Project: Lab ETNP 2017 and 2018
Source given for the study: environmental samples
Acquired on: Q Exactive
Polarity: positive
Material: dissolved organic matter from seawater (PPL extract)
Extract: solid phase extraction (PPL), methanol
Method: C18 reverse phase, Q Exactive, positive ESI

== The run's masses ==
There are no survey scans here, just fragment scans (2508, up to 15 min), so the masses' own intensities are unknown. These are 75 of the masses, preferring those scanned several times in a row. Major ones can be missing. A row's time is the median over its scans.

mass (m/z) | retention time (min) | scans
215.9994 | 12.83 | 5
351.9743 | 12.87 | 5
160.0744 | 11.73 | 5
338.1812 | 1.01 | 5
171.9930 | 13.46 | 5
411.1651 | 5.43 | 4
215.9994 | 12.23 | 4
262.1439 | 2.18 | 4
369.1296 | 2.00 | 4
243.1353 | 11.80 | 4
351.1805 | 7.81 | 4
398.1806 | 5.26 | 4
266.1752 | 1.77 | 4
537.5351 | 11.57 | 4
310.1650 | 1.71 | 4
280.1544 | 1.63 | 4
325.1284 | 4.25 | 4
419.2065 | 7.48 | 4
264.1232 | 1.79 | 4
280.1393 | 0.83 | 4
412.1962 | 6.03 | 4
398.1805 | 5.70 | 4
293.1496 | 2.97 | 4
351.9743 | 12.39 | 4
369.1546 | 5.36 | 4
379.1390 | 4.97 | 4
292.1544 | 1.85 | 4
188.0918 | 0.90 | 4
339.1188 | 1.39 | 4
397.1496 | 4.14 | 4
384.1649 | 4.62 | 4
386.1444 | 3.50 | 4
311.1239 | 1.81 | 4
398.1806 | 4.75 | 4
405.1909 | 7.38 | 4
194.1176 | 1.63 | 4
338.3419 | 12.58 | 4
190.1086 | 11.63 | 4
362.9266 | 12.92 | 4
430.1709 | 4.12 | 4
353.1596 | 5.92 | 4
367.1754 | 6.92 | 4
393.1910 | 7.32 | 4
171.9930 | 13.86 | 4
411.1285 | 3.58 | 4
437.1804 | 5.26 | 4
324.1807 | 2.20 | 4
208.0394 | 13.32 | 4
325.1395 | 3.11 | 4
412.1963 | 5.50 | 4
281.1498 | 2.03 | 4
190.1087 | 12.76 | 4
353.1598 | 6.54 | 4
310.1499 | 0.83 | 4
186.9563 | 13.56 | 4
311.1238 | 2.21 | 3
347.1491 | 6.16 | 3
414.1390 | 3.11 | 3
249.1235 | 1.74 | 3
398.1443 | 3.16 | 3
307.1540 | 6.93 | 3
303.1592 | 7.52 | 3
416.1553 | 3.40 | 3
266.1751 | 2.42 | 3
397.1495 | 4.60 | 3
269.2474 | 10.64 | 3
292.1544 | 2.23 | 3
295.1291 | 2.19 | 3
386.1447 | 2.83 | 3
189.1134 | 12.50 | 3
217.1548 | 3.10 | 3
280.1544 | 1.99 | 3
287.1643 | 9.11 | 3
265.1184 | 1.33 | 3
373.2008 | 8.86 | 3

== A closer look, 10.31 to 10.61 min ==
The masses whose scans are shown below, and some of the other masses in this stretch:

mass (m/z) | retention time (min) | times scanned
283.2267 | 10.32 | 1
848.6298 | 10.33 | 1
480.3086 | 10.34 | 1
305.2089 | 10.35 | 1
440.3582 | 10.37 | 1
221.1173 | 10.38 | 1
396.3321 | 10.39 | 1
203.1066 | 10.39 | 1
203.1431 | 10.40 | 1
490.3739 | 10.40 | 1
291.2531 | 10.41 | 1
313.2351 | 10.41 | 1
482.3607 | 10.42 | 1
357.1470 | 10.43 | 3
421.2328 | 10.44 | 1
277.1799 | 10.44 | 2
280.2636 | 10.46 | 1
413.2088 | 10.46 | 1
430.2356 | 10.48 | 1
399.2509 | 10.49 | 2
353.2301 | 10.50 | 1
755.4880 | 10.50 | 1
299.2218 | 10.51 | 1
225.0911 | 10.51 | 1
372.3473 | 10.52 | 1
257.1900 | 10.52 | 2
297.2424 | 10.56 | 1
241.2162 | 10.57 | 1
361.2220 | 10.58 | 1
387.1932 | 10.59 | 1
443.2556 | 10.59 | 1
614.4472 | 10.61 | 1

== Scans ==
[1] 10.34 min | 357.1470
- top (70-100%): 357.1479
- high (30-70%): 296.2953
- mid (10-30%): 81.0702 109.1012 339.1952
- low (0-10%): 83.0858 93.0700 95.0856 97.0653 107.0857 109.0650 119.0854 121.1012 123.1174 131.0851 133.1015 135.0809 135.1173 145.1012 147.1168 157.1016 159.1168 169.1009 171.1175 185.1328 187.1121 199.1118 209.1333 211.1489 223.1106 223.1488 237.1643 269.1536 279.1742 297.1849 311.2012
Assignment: Fragments with one fitting formula: 171.1175 C13H15+, 169.1009 C13H13+, 159.1168 C12H15+, 157.1016 C12H13+, 147.1168 C11H15+, 145.1012 C11H13+, 135.1173 C10H15+, 135.0809 C9H11O+, 133.1015 C10H13+, 123.1174 C9H15+, 121.1012 C9H13+, 119.0854 C9H11+, 109.1012 C8H13+, 109.0650 C7H9O+, 107.0857 C8H11+, 97.0653 C6H9O+, 95.0856 C7H11+, 93.0700 C7H9+, 83.0858 C6H11+, 81.0702 C6H9+.

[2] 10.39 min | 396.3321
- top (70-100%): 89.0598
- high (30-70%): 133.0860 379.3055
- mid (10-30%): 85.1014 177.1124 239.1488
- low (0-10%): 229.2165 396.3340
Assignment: [M+NH4]+ of C20H42O6; a weak lead is 2-[2-[2-[2-(2-decoxyethoxy)ethoxy]ethoxy]ethoxy]ethanol, CCCCCCCCCCOCCOCCOCCOCCOCCO or something close to it. Likely class: Organooxygen compounds.
Peak assignments: 85.1014 C6H13+; 89.0598 C4H9O2+; 133.0860 C6H13O3+; 177.1124 C8H17O4+; 239.1488 C10H23O6+; 379.3055 C20H43O6+; 396.3340 C20H46NO6+ (precursor)

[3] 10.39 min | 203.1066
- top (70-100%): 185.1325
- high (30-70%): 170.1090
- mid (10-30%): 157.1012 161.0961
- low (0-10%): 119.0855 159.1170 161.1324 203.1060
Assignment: Composition C13H15O2+; not identified further.

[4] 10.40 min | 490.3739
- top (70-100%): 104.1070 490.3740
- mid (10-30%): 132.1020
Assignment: [M+H]+ of C26H51NO7; probably LDGCC 16:0, CCCCCCCCCCCCCCCC(=O)OCC(O)COC(OCC[N+](C)(C)C)C(=O)[O-] or a near isomer.
Peak assignments: 104.1070 C5H14NO+; 132.1020 C6H14NO2+; 490.3740 C26H52NO7+ (precursor)

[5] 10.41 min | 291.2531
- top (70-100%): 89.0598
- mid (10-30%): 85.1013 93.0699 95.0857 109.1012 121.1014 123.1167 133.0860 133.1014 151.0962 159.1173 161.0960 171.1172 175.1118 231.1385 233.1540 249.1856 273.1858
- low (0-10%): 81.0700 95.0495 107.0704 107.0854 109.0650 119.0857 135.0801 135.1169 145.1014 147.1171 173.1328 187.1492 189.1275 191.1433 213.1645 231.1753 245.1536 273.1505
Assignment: Ion formula probably C16H35O4+.
Ranked candidates for C16H34O4 [M+H]+: 0.13 2-[2-(2-decoxyethoxy)ethoxy]ethanol, CCCCCCCCCCOCCOCCOCCO; 0.05 2-[2-[2-(3-methylnonoxy)ethoxy]ethoxy]ethanol, CCCCCCC(C)CCOCCOCCOCCO; 0.04 2-[2-[2-(7-methylnonoxy)ethoxy]ethoxy]ethanol, CCC(C)CCCCCCOCCOCCOCCO; 0.78 other
Peak assignments: 81.0700 C6H9+; 85.1013 C6H13+; 93.0699 C7H9+; 95.0495 C6H7O+; 95.0857 C7H11+; 107.0704 C4H11O3+; 107.0854 C8H11+; 109.0650 C7H9O+; 109.1012 C8H13+; 119.0857 C9H11+; 121.1014 C9H13+; 123.1167 C9H15+; 133.1014 C10H13+; 135.1169 C10H15+; 147.1171 C11H15+; 151.0962 C6H15O4+

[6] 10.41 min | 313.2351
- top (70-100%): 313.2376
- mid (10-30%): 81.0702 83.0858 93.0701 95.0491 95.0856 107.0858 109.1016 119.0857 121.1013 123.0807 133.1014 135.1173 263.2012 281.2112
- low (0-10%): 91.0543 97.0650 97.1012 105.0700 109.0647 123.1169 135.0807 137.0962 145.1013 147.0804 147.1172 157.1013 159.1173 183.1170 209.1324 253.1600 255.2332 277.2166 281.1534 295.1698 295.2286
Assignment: Fragments with one fitting formula: 109.1016 C8H13+, 109.0647 C7H9O+, 107.0858 C8H11+, 105.0700 C8H9+, 97.1012 C7H13+, 97.0650 C6H9O+, 95.0856 C7H11+, 95.0491 C6H7O+, 93.0701 C7H9+, 91.0543 C7H7+, 83.0858 C6H11+, 81.0702 C6H9+.

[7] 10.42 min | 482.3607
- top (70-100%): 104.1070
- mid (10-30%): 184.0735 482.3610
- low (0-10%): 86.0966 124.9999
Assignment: Likely the lipid LPC O-16:0 (C24H52NO6P, [M+H]+).
Peak assignments: 86.0966 C5H12N+; 104.1070 C5H14NO+; 124.9999 C2H6O4P+; 184.0735 C5H15NO4P+; 482.3610 C24H53NO6P+ (precursor)

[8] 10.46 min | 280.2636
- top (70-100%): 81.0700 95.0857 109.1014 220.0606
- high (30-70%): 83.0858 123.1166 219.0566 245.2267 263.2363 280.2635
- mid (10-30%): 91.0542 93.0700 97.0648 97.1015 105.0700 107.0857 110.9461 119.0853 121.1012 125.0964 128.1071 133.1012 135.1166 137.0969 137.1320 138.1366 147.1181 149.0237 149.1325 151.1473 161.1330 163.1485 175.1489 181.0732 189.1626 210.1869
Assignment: Composition C18H34NO+; not identified further.
Peak assignments: 81.0700 C6H9+; 83.0858 C6H11+; 91.0542 C7H7+; 93.0700 C7H9+; 95.0857 C7H11+; 97.0648 C6H9O+; 97.1015 C7H13+; 105.0700 C8H9+; 107.0857 C8H11+; 109.1014 C8H13+; 119.0853 C9H11+; 121.1012 C9H13+; 123.1166 C9H15+; 125.0964 C8H13O+; 128.1071 C7H14NO+; 133.1012 C10H13+; 135.1166 C10H15+; 137.0969 C9H13O+; 137.1320 C10H17+; 149.1325 C11H17+; 151.1473 C11H19+; 163.1485 C12H19+; 245.2267 C18H29+; 263.2363 C18H31O+; 280.2635 C18H34NO+ (precursor)

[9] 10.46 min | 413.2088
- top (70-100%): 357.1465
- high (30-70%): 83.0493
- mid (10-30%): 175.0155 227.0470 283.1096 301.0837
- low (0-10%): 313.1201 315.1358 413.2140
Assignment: Ion formula probably C21H34O6P+.
Peak assignments: 83.0493 C5H7O+; 175.0155 C6H8O4P+; 227.0470 C10H12O4P+; 283.1096 C14H20O4P+; 301.0837 C13H18O6P+; 313.1201 C15H22O5P+; 315.1358 C15H24O5P+; 357.1465 C17H26O6P+; 413.2140 C21H34O6P+ (precursor)

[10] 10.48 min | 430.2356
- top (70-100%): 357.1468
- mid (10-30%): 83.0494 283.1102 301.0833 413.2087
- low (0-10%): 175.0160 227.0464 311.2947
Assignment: Ion formula probably C21H37NO6P+.
Peak assignments: 83.0494 C5H7O+; 175.0160 C6H8O4P+; 227.0464 C10H12O4P+; 283.1102 C14H20O4P+; 301.0833 C13H18O6P+; 357.1468 C17H26O6P+; 413.2087 C21H34O6P+

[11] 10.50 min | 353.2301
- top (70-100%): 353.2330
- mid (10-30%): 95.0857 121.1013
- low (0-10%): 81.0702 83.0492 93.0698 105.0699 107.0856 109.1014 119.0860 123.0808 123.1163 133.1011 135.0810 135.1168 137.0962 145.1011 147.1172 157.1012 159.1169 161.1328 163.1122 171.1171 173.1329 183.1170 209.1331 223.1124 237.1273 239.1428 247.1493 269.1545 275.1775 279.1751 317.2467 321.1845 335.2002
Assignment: Fragments with one fitting formula: 173.1329 C13H17+, 171.1171 C13H15+, 161.1328 C12H17+, 159.1169 C12H15+, 157.1012 C12H13+, 147.1172 C11H15+, 145.1011 C11H13+, 137.0962 C9H13O+, 135.1168 C10H15+, 135.0810 C9H11O+, 133.1011 C10H13+, 123.0808 C8H11O+, 121.1013 C9H13+, 119.0860 C9H11+, 109.1014 C8H13+, 107.0856 C8H11+, 105.0699 C8H9+, 95.0857 C7H11+, 93.0698 C7H9+, 83.0492 C5H7O+, 81.0702 C6H9+.

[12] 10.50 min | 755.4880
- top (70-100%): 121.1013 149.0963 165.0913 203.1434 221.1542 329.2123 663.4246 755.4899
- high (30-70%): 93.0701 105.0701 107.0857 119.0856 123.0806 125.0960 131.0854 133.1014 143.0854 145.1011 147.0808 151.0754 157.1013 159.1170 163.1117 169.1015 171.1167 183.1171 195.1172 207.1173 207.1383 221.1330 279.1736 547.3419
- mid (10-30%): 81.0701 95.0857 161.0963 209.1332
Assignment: Candidate ion formulas, none certain: C48H67O7+ 0.70; C41H72O10P+ 0.09. If right, neutral C48H66O7, [M+H]+. If C48H67O7+: peaks explained: 663.4246 C41H59O7+, 547.3419 C35H47O5+, 329.2123 C21H29O3+, 279.1736 C20H23O+, 221.1542 C14H21O2+, 221.1330 C17H17+, 209.1332 C16H17+, 207.1383 C13H19O2+, 207.1173 C16H15+, 203.1434 C14H19O+, 195.1172 C15H15+, 183.1171 C14H15+, 171.1167 C13H15+, 169.1015 C13H13+, 165.0913 C10H13O2+, 163.1117 C11H15O+, 161.0963 C11H13O+, 159.1170 C12H15+, 157.1013 C12H13+, 151.0754 C9H11O2+, 149.0963 C10H13O+, 147.0808 C10H11O+, 145.1011 C11H13+, 143.0854 C11H11+, 133.1014 C10H13+, 131.0854 C10H11+, 125.0960 C8H13O+, 123.0806 C8H11O+, 121.1013 C9H13+, 119.0856 C9H11+, 107.0857 C8H11+, 105.0701 C8H9+, 95.0857 C7H11+, 93.0701 C7H9+, 81.0701 C6H9+.

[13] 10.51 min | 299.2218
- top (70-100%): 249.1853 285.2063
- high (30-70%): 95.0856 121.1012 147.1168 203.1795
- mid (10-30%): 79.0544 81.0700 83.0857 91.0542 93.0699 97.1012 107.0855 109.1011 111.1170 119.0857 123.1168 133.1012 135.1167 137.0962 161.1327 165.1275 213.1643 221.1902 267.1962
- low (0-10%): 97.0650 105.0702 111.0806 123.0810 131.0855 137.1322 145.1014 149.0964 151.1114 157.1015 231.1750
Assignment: Tentatively the lipid FA 16:2;O2 methyl ester (C17H30O4, [M+H]+).
Peak assignments: 79.0544 C6H7+; 81.0700 C6H9+; 83.0857 C6H11+; 91.0542 C7H7+; 93.0699 C7H9+; 95.0856 C7H11+; 97.0650 C6H9O+; 97.1012 C7H13+; 105.0702 C8H9+; 107.0855 C8H11+; 109.1011 C8H13+; 111.0806 C7H11O+; 111.1170 C8H15+; 119.0857 C9H11+; 121.1012 C9H13+; 123.0810 C8H11O+; 123.1168 C9H15+; 131.0855 C10H11+; 133.1012 C10H13+; 135.1167 C10H15+; 137.0962 C9H13O+; 137.1322 C10H17+; 145.1014 C11H13+; 147.1168 C11H15+; 149.0964 C10H13O+; 151.1114 C10H15O+; 157.1015 C12H13+; 161.1327 C12H17+; 165.1275 C11H17O+; 203.1795 C15H23+; 213.1643 C16H21+; 221.1902 C15H25O+; 231.1750 C16H23O+; 249.1853 C16H25O2+; 267.1962 C16H27O3+; 285.2063 C16H29O4+

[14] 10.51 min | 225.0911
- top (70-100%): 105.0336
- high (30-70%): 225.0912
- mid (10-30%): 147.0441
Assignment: Likely Dibenzoylmethane, O=C(CC(=O)c1ccccc1)c1ccccc1 (C15H12O2, [M+H]+).
Ranked candidates for C15H12O2 [M+H]+: 0.77 Dibenzoylmethane, O=C(CC(=O)c1ccccc1)c1ccccc1; 0.23 other
Peak assignments: 105.0336 C7H5O+ benzoyl; 147.0441 C9H7O2+ from *C(=O)CC(=O)c1ccccc1; 225.0912 C15H13O2+ (precursor)

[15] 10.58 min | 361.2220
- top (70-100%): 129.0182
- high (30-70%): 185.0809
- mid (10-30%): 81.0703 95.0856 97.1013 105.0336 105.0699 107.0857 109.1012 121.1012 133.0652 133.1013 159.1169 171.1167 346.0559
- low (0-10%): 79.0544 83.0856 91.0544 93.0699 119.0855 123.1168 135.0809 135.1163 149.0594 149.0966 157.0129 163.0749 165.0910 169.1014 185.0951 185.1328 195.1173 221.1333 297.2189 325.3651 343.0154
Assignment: Tentatively Tributyl citrate, CCCCOC(=O)CC(O)(CC(=O)OCCCC)C(=O)OCCCC (C18H32O7, [M+H]+). Likely class: Carboxylic acids and derivatives.
Ranked candidates for C18H32O7 [M+H]+: 0.62 Tributyl citrate, CCCCOC(=O)CC(O)(CC(=O)OCCCC)C(=O)OCCCC; 0.38 other
Peak assignments: 79.0544 C6H7+; 81.0703 C6H9+; 83.0856 C6H11+; 91.0544 C7H7+; 93.0699 C7H9+; 95.0856 C7H11+; 97.1013 C7H13+; 105.0336 C7H5O+; 105.0699 C8H9+; 107.0857 C8H11+; 109.1012 C8H13+; 119.0855 C9H11+; 121.1012 C9H13+; 123.1168 C9H15+; 129.0182 C5H5O4+; 133.0652 C9H9O+; 133.1013 C10H13+; 135.0809 C9H11O+; 135.1163 C10H15+; 149.0594 C9H9O2+; 149.0966 C10H13O+; 157.0129 C6H5O5+; 159.1169 C12H15+; 163.0749 C10H11O2+; 165.0910 C10H13O2+; 169.1014 C13H13+; 171.1167 C13H15+; 185.0809 C9H13O4+; 185.1328 C14H17+; 195.1173 C15H15+

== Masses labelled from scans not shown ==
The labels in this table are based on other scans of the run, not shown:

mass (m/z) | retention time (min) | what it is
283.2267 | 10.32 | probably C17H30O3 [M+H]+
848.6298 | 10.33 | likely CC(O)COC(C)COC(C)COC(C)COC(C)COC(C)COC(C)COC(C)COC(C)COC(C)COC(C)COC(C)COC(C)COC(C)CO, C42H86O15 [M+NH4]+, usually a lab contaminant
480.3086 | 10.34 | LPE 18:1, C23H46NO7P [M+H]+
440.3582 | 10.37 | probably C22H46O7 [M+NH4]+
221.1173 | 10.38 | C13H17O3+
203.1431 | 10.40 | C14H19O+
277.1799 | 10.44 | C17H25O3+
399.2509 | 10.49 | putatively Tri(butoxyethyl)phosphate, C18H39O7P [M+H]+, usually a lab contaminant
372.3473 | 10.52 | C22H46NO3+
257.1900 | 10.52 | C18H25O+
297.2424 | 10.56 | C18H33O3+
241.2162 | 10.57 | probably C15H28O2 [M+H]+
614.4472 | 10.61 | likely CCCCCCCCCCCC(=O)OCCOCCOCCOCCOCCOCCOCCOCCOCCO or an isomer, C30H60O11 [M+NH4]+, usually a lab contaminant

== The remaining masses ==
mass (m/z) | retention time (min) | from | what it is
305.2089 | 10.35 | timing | probably [M+Na]+ of the molecule that gives 283.2267 (C17H30O3)
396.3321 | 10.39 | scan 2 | tentatively 2-[2-[2-[2-(2-decoxyethoxy)ethoxy]ethoxy]ethoxy]ethanol or an isomer, C20H42O6 [M+NH4]+, usually a lab contaminant
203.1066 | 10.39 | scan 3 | probably C13H15O2+
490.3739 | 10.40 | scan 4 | likely LDGCC 16:0 or an isomer, C26H51NO7 [M+H]+
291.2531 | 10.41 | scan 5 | tentatively C16H35O4+
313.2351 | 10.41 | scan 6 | no label
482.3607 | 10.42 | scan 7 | likely LPC O-16:0, C24H52NO6P [M+H]+
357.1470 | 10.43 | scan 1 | no label
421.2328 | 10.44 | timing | probably [M+Na]+ of the molecule that gives 399.2509 (putatively Tri(butoxyethyl)phosphate), usually a lab contaminant
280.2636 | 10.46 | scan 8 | C18H34NO+
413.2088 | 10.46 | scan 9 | tentatively C21H34O6P+
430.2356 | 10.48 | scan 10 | tentatively C21H37NO6P+
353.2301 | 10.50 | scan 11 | no label
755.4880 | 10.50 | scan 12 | no label
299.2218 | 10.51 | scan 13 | tentatively FA 16:2;O2 methyl ester, C17H30O4 [M+H]+
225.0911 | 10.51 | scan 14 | likely Dibenzoylmethane, C15H12O2 [M+H]+
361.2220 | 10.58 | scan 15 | tentatively Tributyl citrate, C18H32O7 [M+H]+, usually a lab contaminant
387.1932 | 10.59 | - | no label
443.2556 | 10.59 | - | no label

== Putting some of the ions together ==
- At 10.32 min, 2 masses probably come from one molecule, C17H30O3: 283.2267 [M+H]+ and 305.2089 [M+Na]+.
- At 10.49 min, 2 masses probably come from one molecule, putatively Tri(butoxyethyl)phosphate (C18H39O7P), usually a lab contaminant: 399.2509 [M+H]+ and 421.2328 [M+Na]+.